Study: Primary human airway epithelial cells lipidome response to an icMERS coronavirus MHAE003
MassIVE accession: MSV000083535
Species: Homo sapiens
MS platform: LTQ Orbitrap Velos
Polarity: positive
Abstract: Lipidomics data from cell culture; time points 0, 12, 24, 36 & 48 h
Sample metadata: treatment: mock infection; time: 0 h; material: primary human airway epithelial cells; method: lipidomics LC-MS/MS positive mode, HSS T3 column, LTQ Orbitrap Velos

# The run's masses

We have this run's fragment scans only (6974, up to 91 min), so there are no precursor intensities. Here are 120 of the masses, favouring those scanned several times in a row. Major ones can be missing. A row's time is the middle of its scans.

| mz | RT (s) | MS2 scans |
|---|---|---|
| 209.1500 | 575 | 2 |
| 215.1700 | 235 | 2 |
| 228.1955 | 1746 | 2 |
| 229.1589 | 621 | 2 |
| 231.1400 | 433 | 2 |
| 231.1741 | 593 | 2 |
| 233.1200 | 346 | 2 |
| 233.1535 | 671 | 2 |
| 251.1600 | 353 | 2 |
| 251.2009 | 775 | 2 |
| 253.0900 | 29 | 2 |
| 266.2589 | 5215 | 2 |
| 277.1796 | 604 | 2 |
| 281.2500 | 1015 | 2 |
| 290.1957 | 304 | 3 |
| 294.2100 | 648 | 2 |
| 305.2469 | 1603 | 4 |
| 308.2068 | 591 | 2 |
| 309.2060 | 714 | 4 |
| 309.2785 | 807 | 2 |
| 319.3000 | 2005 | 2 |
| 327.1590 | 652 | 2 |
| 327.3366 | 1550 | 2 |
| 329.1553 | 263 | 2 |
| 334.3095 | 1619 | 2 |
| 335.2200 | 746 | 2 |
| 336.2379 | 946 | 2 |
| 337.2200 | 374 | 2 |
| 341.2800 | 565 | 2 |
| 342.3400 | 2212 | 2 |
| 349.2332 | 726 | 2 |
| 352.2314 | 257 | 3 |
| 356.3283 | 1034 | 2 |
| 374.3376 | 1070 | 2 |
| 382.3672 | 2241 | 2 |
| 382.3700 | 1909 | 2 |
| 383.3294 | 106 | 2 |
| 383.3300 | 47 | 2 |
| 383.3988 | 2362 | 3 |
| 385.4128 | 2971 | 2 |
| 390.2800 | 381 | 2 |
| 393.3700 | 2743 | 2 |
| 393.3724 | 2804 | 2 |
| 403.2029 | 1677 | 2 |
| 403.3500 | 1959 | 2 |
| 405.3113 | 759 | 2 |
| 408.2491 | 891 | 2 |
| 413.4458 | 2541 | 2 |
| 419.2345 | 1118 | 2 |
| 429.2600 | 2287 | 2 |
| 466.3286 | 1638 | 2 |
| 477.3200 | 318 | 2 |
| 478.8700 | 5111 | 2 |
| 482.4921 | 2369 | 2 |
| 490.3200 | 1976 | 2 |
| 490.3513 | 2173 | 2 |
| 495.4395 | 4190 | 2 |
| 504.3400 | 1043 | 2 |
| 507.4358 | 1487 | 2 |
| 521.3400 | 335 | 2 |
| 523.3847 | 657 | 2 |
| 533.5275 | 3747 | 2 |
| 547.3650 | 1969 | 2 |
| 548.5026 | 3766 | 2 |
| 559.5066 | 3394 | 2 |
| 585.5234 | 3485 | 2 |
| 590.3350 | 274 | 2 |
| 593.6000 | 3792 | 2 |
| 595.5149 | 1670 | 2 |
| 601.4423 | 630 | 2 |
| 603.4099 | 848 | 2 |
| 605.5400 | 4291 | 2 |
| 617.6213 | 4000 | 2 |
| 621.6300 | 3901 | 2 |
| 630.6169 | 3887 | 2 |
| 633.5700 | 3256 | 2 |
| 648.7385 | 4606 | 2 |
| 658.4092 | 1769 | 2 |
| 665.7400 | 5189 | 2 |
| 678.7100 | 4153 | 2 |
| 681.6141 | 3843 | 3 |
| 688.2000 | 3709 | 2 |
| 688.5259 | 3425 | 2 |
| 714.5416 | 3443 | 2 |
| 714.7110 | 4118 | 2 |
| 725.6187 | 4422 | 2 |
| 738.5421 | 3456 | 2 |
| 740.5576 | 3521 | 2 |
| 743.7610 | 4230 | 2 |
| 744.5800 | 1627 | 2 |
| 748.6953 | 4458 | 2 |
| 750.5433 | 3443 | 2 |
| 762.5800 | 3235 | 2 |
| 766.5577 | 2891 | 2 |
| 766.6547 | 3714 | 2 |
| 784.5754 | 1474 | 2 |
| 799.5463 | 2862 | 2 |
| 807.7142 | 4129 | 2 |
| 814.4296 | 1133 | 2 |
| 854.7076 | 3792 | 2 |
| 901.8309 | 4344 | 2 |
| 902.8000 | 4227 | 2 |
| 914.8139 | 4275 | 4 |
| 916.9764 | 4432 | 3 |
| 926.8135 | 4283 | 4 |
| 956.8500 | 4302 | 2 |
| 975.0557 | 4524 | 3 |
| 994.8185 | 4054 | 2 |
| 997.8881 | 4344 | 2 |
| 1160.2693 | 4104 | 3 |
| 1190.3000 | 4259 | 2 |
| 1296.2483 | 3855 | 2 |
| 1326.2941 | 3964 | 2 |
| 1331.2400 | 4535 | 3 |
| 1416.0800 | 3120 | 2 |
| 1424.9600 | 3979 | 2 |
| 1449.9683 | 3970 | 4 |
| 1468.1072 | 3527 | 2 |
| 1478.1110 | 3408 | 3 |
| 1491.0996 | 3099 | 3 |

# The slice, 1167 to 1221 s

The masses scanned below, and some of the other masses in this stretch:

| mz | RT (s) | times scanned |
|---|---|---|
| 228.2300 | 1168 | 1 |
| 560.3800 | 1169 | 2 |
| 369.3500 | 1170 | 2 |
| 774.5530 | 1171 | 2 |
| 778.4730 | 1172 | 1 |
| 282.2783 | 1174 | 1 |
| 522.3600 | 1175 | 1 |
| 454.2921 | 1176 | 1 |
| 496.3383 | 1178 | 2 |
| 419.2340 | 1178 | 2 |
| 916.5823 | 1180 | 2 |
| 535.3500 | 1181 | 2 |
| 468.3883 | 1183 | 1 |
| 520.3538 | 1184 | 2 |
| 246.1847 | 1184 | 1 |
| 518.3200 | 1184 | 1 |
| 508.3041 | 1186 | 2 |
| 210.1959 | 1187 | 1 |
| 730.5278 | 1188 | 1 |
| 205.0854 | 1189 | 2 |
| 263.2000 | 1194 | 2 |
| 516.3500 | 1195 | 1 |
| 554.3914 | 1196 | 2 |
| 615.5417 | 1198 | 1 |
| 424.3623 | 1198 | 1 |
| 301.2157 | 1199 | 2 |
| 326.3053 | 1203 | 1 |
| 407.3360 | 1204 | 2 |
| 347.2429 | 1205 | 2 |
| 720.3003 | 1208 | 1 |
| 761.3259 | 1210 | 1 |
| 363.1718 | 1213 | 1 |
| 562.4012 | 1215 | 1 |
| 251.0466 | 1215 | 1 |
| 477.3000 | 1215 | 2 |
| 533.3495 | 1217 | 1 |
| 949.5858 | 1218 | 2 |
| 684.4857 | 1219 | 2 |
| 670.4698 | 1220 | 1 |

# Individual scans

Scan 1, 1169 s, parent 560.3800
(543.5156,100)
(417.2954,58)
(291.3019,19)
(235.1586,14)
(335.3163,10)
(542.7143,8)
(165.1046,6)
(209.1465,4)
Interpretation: Ion formula probably C29H54NO9+. This scan alone may not settle the call. Some main peaks are unassigned, so the spectrum may be mixed.

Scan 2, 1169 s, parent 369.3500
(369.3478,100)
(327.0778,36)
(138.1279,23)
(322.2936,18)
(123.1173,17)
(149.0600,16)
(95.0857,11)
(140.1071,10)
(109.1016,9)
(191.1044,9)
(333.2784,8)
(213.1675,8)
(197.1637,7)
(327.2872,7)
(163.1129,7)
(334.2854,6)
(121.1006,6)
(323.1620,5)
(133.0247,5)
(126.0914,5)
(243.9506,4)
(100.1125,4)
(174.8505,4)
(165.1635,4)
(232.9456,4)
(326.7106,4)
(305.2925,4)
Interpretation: Low-mass fragments fit 138.1279 C9H16N+, 123.1173 C9H15+, 121.1006 C9H13+, 109.1016 C8H13+, 95.0857 C7H11+.

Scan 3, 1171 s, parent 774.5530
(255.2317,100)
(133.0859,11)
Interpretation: [M+NH4]+ of C38H76O14; a weak lead is CCCCCCCCCCCCCC(=O)OCCOCCOCCOCCOCCOCCOCCOCCOCCOCCOCCOCCO or something close to it.

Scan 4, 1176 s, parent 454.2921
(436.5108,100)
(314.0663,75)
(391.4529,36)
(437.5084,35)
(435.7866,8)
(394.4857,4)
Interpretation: Ion formula probably C21H45NO7P+. Some main peaks are unassigned, so the spectrum may be mixed.

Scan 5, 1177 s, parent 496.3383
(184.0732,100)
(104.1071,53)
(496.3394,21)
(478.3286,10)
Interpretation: Lipid: LPC 16:0 (C24H50NO7P, [M+H]+).

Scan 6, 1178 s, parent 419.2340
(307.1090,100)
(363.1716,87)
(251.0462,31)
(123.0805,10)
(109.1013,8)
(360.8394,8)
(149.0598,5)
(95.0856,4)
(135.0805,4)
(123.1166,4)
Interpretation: C24H36O4P+; most likely C24H35O4P as [M+H]+. No structure assigned.
Structure candidates for C24H35O4P [M+H]+, most likely first:
  CC(C)(C)c1ccc(OP(=O)(O)Oc2ccccc2C(C)(C)C)c(C(C)(C)C)c1: 0.11
  CC(C)(C)c1ccc(OP(=O)(O)Oc2ccc(C(C)(C)C)cc2C(C)(C)C)cc1 (in silico): 0.05
  something else: 0.84

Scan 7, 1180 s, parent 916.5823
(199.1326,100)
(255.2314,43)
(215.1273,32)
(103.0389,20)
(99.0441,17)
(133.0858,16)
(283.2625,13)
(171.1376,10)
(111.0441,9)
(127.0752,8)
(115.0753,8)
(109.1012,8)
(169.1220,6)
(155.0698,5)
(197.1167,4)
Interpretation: Low-mass fragments fit 109.1012 C8H13+, 103.0389 C4H7O3+.

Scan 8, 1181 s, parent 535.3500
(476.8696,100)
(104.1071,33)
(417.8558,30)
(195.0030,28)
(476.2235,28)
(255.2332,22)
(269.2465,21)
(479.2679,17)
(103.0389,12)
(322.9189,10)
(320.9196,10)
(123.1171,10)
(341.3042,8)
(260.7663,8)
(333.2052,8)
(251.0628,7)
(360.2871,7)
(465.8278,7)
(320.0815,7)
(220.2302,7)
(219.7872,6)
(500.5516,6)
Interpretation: Low-mass fragments fit 123.1171 C9H15+, 104.1071 C5H14NO+, 103.0389 C4H7O3+. Often a marker: 104.1071 (choline); isomers are possible.

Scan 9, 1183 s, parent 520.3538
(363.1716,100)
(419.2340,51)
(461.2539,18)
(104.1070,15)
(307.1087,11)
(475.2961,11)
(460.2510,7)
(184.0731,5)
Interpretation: Losses from the precursor: C2H7N to 475.2961. [M+NH4]+ of C30H47O4P; best candidate, uncertain: bis(2,4-ditert-butylphenyl) ethyl phosphate, CCOP(=O)(Oc1ccc(C(C)(C)C)cc1C(C)(C)C)Oc1ccc(C(C)(C)C)cc1C(C)(C)C. This scan alone may not settle the call.
Structure candidates for C30H47O4P [M+NH4]+, most likely first:
  bis(2,4-ditert-butylphenyl) ethyl phosphate, CCOP(=O)(Oc1ccc(C(C)(C)C)cc1C(C)(C)C)Oc1ccc(C(C)(C)C)cc1C(C)(C)C: 0.58
  something else: 0.42

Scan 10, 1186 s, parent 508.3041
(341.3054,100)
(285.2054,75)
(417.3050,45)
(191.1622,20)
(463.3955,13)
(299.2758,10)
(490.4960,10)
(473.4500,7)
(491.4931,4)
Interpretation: Ion formula C31H42NO5+; adduct and structure open. This scan alone may not settle the call.

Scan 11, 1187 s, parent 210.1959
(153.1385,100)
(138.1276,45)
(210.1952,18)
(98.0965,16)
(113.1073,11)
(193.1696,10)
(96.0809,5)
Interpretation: C12H24N3+; most likely C12H23N3 as [M+H]+. No structure assigned.

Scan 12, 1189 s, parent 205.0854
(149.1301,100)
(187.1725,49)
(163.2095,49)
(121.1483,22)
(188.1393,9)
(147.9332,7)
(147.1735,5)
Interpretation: Ion formula C12H13O3+; adduct and structure open. This scan alone may not settle the call. Some main peaks are unassigned, so the spectrum may be mixed.

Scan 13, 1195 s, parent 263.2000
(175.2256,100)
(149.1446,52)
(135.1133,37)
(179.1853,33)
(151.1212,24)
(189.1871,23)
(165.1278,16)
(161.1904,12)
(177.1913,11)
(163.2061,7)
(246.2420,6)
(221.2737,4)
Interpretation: Ion formula C17H27O2+; adduct and structure open. This scan alone may not settle the call. Some main peaks are unassigned, so the spectrum may be mixed.

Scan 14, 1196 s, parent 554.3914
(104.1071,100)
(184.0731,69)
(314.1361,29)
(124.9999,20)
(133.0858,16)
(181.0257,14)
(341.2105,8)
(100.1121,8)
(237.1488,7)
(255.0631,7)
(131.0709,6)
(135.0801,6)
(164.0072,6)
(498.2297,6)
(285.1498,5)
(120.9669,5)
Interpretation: Low-mass fragments fit 131.0709 C6H11O3+, 104.1071 C5H14NO+, 100.1121 C6H14N+. Often a marker: 104.1071 (choline); isomers are possible.

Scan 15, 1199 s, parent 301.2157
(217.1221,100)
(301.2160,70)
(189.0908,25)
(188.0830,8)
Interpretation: Ion formula C20H29O2+; adduct and structure open.

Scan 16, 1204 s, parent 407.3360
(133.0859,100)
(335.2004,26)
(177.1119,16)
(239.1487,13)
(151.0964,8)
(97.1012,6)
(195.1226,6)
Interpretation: C22H47O6+; most likely C22H46O6 as [M+H]+. No structure assigned.

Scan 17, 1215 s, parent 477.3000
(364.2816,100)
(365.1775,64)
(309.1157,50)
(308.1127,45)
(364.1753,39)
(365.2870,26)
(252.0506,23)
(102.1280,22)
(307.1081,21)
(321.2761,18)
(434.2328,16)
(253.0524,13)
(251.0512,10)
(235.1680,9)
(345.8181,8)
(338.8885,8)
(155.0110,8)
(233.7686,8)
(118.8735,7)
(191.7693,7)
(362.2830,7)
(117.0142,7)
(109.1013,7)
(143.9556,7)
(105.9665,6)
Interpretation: Low-mass fragments fit 109.1013 C8H13+, 102.1280 C6H16N+.

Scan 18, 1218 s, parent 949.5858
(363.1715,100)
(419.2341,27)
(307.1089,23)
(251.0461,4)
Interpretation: Ion formula probably C56H87O8P2+.

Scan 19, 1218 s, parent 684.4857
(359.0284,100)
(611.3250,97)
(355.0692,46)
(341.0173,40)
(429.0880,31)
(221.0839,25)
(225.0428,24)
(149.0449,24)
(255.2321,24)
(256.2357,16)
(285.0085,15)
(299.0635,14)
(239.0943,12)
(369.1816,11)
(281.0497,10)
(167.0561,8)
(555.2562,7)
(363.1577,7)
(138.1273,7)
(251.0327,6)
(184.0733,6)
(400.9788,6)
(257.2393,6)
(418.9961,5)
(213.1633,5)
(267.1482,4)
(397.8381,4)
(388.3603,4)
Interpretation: Likely siloxane background ion.

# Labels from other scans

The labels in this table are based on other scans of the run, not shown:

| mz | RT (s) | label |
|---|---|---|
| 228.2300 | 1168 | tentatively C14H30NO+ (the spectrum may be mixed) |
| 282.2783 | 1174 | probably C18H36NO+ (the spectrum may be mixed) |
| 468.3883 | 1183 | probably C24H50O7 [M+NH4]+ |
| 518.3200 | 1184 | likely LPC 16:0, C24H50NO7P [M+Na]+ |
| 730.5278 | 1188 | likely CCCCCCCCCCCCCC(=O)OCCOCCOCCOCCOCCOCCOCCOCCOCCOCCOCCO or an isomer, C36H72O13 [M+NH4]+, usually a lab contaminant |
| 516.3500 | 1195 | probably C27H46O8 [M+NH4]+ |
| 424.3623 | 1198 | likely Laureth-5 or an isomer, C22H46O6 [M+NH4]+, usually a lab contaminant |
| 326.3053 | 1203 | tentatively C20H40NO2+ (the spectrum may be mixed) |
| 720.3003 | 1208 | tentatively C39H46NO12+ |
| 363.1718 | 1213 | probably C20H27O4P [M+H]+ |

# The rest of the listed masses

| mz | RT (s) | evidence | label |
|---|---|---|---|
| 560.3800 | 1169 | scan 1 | tentatively C29H54NO9+ (the spectrum may be mixed) |
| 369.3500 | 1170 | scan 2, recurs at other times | not assigned (perhaps background, or a peak's tail) |
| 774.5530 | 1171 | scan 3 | tentatively CCCCCCCCCCCCCC(=O)OCCOCCOCCOCCOCCOCCOCCOCCOCCOCCOCCOCCO or an isomer, C38H76O14 [M+NH4]+, usually a lab contaminant |
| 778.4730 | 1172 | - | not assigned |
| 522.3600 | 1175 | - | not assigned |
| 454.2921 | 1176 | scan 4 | tentatively C21H45NO7P+ (the spectrum may be mixed) |
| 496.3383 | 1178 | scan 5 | LPC 16:0, C24H50NO7P [M+H]+ |
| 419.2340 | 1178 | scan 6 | probably C24H35O4P [M+H]+ |
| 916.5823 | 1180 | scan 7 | not assigned |
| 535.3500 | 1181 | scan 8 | not assigned |
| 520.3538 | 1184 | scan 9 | tentatively bis(2,4-ditert-butylphenyl) ethyl phosphate, C30H47O4P [M+NH4]+, usually a lab contaminant |
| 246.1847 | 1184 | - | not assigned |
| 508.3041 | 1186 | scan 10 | probably C31H42NO5+ |
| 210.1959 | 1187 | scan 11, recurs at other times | probably C12H23N3 [M+H]+ (perhaps background, or a peak's tail) |
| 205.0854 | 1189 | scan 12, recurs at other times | probably C12H13O3+ (the spectrum may be mixed) (perhaps background, or a peak's tail) |
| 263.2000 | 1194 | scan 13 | probably C17H27O2+ (the spectrum may be mixed) |
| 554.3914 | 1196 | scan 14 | not assigned |
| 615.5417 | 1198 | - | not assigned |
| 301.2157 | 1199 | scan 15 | C20H29O2+ |
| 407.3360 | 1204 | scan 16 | probably C22H46O6 [M+H]+ |
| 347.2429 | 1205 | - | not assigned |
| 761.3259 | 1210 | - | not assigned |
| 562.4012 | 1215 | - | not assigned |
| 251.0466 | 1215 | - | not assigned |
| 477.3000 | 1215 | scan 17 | not assigned |
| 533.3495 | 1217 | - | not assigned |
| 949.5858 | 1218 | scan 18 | tentatively C56H87O8P2+ |
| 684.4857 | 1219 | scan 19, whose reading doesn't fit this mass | not assigned |
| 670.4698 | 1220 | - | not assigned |